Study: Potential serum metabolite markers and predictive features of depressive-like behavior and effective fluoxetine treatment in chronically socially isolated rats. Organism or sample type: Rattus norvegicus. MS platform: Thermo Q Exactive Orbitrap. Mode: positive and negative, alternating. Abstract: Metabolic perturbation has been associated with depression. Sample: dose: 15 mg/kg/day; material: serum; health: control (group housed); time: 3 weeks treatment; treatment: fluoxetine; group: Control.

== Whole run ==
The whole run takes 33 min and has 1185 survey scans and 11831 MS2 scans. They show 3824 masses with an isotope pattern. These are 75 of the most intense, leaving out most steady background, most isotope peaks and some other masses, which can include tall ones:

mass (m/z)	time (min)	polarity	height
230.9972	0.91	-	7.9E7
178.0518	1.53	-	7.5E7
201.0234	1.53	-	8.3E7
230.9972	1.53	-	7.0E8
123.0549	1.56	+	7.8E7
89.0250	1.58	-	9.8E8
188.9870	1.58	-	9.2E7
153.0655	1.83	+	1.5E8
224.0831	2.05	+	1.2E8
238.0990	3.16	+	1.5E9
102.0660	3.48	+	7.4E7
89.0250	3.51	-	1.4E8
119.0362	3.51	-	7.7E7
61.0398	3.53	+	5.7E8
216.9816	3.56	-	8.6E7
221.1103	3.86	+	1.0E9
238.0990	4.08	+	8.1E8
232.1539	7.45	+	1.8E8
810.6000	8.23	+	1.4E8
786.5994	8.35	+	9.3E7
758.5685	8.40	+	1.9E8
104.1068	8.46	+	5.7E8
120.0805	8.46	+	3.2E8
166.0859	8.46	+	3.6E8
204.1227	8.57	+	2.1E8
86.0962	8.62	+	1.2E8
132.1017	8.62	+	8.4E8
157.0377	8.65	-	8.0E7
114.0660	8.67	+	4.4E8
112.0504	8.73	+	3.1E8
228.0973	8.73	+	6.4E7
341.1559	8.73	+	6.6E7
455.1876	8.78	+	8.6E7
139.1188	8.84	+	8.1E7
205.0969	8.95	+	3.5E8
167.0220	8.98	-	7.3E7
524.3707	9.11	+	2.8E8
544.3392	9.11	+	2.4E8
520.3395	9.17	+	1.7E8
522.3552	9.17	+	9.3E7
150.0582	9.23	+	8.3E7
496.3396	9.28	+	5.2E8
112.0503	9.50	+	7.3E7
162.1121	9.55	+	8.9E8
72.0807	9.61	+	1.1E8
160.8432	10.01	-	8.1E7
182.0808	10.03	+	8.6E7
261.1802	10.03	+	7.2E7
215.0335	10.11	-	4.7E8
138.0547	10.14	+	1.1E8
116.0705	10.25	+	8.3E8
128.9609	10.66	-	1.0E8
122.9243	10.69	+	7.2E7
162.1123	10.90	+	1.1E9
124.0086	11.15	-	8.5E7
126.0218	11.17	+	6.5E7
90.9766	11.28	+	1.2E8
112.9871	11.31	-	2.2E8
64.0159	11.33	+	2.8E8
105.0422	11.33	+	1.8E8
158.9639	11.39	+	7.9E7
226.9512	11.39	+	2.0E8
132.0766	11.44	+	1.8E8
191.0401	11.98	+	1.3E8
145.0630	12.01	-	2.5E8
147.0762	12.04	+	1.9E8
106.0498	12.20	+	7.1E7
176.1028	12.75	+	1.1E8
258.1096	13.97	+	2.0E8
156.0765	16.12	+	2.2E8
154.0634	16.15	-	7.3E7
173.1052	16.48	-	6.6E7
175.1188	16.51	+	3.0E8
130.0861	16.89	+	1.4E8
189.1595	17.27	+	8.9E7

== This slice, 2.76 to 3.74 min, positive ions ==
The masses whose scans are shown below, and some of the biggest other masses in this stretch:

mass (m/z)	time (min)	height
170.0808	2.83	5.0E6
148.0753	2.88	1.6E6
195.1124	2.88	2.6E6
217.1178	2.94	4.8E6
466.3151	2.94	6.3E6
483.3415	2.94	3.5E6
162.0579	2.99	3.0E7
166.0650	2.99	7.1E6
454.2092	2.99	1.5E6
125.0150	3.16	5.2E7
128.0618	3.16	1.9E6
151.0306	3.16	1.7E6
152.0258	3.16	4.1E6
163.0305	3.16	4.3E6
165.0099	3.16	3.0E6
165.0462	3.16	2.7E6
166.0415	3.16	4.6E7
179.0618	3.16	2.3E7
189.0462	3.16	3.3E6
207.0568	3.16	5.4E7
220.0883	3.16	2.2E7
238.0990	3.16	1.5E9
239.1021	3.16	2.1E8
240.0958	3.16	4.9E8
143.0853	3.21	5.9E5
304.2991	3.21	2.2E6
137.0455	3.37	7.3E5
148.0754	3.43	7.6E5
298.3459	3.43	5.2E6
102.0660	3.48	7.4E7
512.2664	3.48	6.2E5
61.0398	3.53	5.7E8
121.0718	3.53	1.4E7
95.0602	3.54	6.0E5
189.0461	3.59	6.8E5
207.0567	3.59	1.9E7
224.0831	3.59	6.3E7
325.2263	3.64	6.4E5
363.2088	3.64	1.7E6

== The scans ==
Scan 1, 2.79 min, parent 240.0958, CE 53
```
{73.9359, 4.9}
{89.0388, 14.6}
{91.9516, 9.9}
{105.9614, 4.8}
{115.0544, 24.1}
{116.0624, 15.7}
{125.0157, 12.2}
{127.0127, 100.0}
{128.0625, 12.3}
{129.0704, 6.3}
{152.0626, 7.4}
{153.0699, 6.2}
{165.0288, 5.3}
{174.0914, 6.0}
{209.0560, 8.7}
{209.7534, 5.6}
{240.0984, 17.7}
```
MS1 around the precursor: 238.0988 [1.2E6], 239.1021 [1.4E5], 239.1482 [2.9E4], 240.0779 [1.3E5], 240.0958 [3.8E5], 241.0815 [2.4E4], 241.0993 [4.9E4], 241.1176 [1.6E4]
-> The ion is C13H17ClNO+. The selected precursor is its M+2 isotope peak.

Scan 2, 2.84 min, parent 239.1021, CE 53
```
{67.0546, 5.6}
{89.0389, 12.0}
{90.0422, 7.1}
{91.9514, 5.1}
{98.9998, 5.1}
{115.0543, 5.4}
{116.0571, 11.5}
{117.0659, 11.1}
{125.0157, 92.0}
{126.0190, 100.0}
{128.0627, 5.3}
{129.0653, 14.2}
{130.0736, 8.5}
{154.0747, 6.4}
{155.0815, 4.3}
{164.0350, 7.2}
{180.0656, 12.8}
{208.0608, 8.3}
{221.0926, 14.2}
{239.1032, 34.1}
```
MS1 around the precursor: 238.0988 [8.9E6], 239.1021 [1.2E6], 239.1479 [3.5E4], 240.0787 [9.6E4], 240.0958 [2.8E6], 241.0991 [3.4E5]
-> The ion is C13H17ClNO+. The selected precursor is its M+1 isotope peak.

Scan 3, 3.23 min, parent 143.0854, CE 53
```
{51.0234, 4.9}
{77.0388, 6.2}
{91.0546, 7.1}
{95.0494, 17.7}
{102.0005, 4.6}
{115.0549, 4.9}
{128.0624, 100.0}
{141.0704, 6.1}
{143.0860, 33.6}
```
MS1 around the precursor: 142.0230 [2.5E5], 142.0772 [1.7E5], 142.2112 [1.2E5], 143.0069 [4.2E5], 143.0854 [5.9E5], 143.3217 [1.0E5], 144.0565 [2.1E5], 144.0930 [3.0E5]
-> The ion is C11H11+.
Fragment ions: 51.0234 C4H3+; 77.0388 C6H5+; 91.0546 C7H7+; 115.0549 C9H7+; 128.0624 C10H8+•; 143.0860 C11H11+ (precursor)

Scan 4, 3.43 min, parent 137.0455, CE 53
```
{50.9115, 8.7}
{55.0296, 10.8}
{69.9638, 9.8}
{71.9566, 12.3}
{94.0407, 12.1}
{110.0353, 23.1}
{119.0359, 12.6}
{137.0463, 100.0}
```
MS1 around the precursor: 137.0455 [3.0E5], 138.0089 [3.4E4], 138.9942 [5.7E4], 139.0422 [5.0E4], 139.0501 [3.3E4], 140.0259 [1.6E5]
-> C5H5N4O+; most likely C5H4N4O as [M+H]+. No structure assigned.
Fragment ions: 55.0296 C2H3N2+; 94.0407 C4H4N3+; 110.0353 C4H4N3O+; 119.0359 C5H3N4+; 137.0463 C5H5N4O+ (precursor)
Ranked candidates for C5H4N4O [M+H]+: Hypoxanthine, Oc1ncnc2nc[nH]c12: 49%; Allopurinol, Oc1ncnc2n[nH]cc12: 14%; 1,8-dihydropurin-6-one, O=c1[nH]cnc2c1=NCN=2: 11%; not listed: 26%

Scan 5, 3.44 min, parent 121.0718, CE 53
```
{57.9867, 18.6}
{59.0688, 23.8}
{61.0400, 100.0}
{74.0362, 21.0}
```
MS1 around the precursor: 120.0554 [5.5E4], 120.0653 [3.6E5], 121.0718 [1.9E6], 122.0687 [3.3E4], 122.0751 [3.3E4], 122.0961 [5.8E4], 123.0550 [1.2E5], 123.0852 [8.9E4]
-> The ion is C2H9N4O2+.

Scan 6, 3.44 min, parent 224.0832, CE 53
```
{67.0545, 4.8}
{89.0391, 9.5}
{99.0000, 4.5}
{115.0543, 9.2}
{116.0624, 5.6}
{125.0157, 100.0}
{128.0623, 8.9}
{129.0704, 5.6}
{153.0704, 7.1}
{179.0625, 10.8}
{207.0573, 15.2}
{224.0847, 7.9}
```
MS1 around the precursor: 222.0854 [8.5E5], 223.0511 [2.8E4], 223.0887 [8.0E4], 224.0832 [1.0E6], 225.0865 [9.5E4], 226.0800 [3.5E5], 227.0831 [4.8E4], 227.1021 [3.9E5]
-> Tentative: Norketamine (C12H14ClNO, [M+H]+), NC1(c2ccccc2Cl)CCCCC1=O, or a close isomer. Belongs to Benzenoids > Benzene and substituted derivatives.
Fragment ions: 67.0545 C5H7+; 115.0543 C9H7+; 125.0157 C7H6Cl+; 129.0704 C10H9+; 179.0625 C11H12Cl+; 207.0573 C12H12ClO+; 224.0847 C12H15ClNO+ (precursor)

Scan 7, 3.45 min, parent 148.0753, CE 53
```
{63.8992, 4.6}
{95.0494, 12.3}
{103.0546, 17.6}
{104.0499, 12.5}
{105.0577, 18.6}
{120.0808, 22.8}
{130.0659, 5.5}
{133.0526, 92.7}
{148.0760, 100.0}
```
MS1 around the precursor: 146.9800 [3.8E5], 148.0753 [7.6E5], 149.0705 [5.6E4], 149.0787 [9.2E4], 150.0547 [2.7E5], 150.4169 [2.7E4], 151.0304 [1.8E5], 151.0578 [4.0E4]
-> C9H10NO+; most likely C9H9NO as [M+H]+. No structure assigned. Likely class: Indoles and derivatives.
Fragment ions: 95.0494 C6H7O+; 103.0546 C8H7+; 104.0499 C7H6N+; 105.0577 C7H7N+•; 120.0808 C8H10N+; 130.0659 C9H8N+; 133.0526 C8H7NO+•; 148.0760 C9H10NO+ (precursor)

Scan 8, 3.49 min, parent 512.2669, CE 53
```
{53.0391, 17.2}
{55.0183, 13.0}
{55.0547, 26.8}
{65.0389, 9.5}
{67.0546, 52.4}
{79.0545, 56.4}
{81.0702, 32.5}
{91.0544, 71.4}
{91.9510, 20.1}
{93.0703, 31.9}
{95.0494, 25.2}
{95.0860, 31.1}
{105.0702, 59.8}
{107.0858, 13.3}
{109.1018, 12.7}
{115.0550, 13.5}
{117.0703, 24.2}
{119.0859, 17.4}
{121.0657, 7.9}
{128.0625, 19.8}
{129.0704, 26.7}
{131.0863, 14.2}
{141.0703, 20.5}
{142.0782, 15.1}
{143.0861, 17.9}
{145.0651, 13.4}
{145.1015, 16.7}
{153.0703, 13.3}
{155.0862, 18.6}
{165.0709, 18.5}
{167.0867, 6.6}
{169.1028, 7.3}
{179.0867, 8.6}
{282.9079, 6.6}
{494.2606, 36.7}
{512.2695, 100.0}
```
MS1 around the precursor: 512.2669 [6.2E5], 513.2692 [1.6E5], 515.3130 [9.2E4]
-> Best ion formula, uncertain: C26H42NO7S+.
Fragment ions: 53.0391 C4H5+; 55.0183 C3H3O+; 55.0547 C4H7+; 65.0389 C5H5+; 67.0546 C5H7+; 79.0545 C6H7+; 81.0702 C6H9+; 91.0544 C7H7+; 93.0703 C7H9+; 95.0494 C6H7O+; 95.0860 C7H11+; 105.0702 C8H9+; 107.0858 C8H11+; 109.1018 C8H13+; 115.0550 C9H7+; 117.0703 C9H9+; 119.0859 C9H11+; 121.0657 C8H9O+; 128.0625 C10H8+•; 129.0704 C10H9+; 131.0863 C10H11+; 141.0703 C11H9+; 142.0782 C11H10+•; 143.0861 C11H11+; 145.0651 C10H9O+; 145.1015 C11H13+; 153.0703 C12H9+; 155.0862 C12H11+; 165.0709 C13H9+; 167.0867 C13H11+; 179.0867 C14H11+; 494.2606 C26H40NO6S+; 512.2695 C26H42NO7S+ (precursor)

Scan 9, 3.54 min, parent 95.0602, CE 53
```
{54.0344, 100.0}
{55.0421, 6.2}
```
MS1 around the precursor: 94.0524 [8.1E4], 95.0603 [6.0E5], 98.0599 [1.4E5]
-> The ion is C5H7N2+.
Fragment ions: 54.0344 C3H4N+

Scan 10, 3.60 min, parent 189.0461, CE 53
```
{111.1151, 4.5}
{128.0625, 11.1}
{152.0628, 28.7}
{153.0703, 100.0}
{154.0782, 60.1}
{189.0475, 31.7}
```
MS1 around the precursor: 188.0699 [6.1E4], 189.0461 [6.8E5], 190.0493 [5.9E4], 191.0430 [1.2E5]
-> The ion is C12H10Cl+.
Fragment ions: 128.0625 C10H8+•; 153.0703 C12H9+; 154.0782 C12H10+•; 189.0475 C12H10Cl+ (precursor)
Ranked candidates: 1-(8-chloronaphthalen-1-yl)ethanol, CC(O)c1cccc2cccc(Cl)c12 as [M+H-H2O]+: 14%; Clc1ccc(-c2ccccc2)cc1 as [M+H]+: 5%; not listed: 81%

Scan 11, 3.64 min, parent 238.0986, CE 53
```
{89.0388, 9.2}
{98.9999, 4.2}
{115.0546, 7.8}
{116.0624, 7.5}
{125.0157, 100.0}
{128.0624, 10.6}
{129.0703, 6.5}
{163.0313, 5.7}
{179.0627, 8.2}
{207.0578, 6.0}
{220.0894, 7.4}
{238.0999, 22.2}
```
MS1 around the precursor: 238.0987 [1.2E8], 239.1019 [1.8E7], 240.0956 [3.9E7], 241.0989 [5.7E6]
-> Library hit: Ketamine; C13H16ClNO; [M+H]+; CNC1(c2ccccc2Cl)CCCCC1=O. Class: Benzenoids > Benzene and substituted derivatives.
Fragment ions: 89.0388 C7H5+; 98.9999 C5H4Cl+; 115.0546 C9H7+; 125.0157 C7H6Cl+ chlorobenzyl; 128.0624 C10H8+•; 129.0703 C10H9+; 163.0313 C10H8Cl+; 238.0999 C13H17ClNO+ (precursor)

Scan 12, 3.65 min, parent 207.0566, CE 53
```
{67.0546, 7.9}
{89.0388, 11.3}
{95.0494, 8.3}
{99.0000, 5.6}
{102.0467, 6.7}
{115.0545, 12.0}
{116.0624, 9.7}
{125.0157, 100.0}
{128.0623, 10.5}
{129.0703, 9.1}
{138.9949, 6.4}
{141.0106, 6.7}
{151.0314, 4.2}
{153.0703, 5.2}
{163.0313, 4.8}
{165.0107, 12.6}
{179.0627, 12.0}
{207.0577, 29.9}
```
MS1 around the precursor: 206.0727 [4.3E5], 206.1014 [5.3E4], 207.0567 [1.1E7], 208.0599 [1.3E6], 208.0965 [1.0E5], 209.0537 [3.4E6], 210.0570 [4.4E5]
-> This mass peaks at the same time as that of scan 6, and together they fit one molecule, C12H14ClNO, as [M+H]+ there and [M+H-NH3]+ here. So this ion is probably C12H12ClO+.
Fragment ions: 67.0546 C5H7+; 89.0388 C7H5+; 95.0494 C6H7O+; 99.0000 C5H4Cl+; 115.0545 C9H7+; 125.0157 C7H6Cl+; 128.0623 C10H8+•; 129.0703 C10H9+; 138.9949 C7H4ClO+; 141.0106 C7H6ClO+; 151.0314 C9H8Cl+; 153.0703 C12H9+; 163.0313 C10H8Cl+; 165.0107 C9H6ClO+; 179.0627 C11H12Cl+; 207.0577 C12H12ClO+ (precursor)
Ranked candidates for C12H13ClO2 [M+H-H2O]+: 2-(2-chlorophenyl)-2-hydroxycyclohexan-1-one, O=C1CCCCC1(O)c1ccccc1Cl: 15%; not listed: 85%

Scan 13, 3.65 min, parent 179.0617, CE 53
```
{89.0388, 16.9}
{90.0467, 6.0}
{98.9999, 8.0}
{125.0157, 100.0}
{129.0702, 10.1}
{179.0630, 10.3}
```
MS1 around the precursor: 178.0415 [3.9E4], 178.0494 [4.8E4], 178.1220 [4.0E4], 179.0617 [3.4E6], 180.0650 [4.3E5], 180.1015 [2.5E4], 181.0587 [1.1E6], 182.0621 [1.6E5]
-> The ion is C11H12Cl+. Likely class: Benzene and substituted derivatives.
Fragment ions: 89.0388 C7H5+; 98.9999 C5H4Cl+; 125.0157 C7H6Cl+; 129.0702 C10H9+; 179.0630 C11H12Cl+ (precursor)

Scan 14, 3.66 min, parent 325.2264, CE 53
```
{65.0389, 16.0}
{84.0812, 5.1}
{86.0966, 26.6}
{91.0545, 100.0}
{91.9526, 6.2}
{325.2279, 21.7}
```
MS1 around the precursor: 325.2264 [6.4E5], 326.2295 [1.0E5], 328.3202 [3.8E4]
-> [M]+ of C21H29N2O, probably Denatonium, CC[N+](CC)(CC(=O)Nc1c(C)cccc1C)Cc1ccccc1. Likely class: Carboxylic acids and derivatives.
Fragment ions: 65.0389 C5H5+; 84.0812 C5H10N+; 86.0966 C5H12N+; 91.0545 C7H7+ benzyl/tropylium; 325.2279 C21H29N2O+ (precursor)
Ranked candidates for C21H29N2O [M]+: Denatonium, CC[N+](CC)(CC(=O)Nc1c(C)cccc1C)Cc1ccccc1: 86%; not listed: 14%

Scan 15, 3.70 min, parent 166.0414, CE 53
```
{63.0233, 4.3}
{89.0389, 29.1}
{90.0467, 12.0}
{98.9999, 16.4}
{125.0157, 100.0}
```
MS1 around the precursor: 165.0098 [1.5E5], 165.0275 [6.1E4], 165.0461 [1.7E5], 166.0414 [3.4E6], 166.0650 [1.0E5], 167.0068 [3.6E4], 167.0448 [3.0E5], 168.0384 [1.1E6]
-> The ion is C9H9ClN+. Likely class: Benzene and substituted derivatives.
Fragment ions: 63.0233 C5H3+; 89.0389 C7H5+; 90.0467 C7H6+•; 98.9999 C5H4Cl+; 125.0157 C7H6Cl+

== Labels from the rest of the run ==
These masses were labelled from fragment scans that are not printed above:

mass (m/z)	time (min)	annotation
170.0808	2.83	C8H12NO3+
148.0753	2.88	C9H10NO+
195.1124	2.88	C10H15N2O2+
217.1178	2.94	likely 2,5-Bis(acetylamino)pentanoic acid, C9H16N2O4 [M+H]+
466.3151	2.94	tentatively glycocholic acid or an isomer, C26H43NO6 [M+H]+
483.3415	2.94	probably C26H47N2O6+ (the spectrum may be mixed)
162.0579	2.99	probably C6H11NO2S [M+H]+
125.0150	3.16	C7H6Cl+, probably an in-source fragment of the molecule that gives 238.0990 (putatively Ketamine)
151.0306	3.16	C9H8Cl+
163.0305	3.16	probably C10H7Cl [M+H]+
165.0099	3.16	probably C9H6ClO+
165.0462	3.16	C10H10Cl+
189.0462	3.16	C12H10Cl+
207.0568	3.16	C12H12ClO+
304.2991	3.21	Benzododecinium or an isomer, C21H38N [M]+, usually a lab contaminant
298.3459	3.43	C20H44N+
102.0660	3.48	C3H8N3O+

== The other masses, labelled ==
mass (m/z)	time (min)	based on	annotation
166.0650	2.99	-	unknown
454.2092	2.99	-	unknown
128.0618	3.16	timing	probably an in-source fragment of the molecule that gives 238.0990 (putatively Ketamine)
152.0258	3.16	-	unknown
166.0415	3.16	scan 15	C9H9ClN+
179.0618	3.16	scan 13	C11H12Cl+
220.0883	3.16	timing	probably [M+H-H2O]+ of the molecule that gives 238.0990 (putatively Ketamine)
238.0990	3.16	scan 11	putatively Ketamine, C13H16ClNO [M+H]+
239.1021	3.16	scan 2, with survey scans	probably an isotope peak of 238.0990
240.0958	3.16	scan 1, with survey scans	probably an isotope peak of 238.0990
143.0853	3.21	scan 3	C11H11+
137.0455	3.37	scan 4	probably C5H4N4O [M+H]+
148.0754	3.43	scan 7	probably C9H9NO [M+H]+
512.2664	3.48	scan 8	tentatively C26H42NO7S+
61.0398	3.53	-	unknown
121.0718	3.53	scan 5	C2H9N4O2+
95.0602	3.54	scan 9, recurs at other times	C5H7N2+ (perhaps background, or a peak's tail)
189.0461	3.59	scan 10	C12H10Cl+
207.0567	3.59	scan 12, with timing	probably [M+H-NH3]+ of the molecule that gives 224.0831 (tentatively Norketamine or an isomer)
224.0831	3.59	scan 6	tentatively Norketamine or an isomer, C12H14ClNO [M+H]+
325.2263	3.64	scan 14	likely Denatonium, C21H29N2O [M]+, usually a lab contaminant
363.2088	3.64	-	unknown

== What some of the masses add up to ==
- At 3.16 min, 4 masses probably come from one molecule, putatively Ketamine (C13H16ClNO): 238.0990 [M+H]+, 220.0883 [M+H-H2O]+, 125.0150 fragment and 128.0618 fragment.
- At 3.59 min, 2 masses probably come from one molecule, tentatively Norketamine or an isomer (C12H14ClNO): 224.0831 [M+H]+ and 207.0567 [M+H-NH3]+.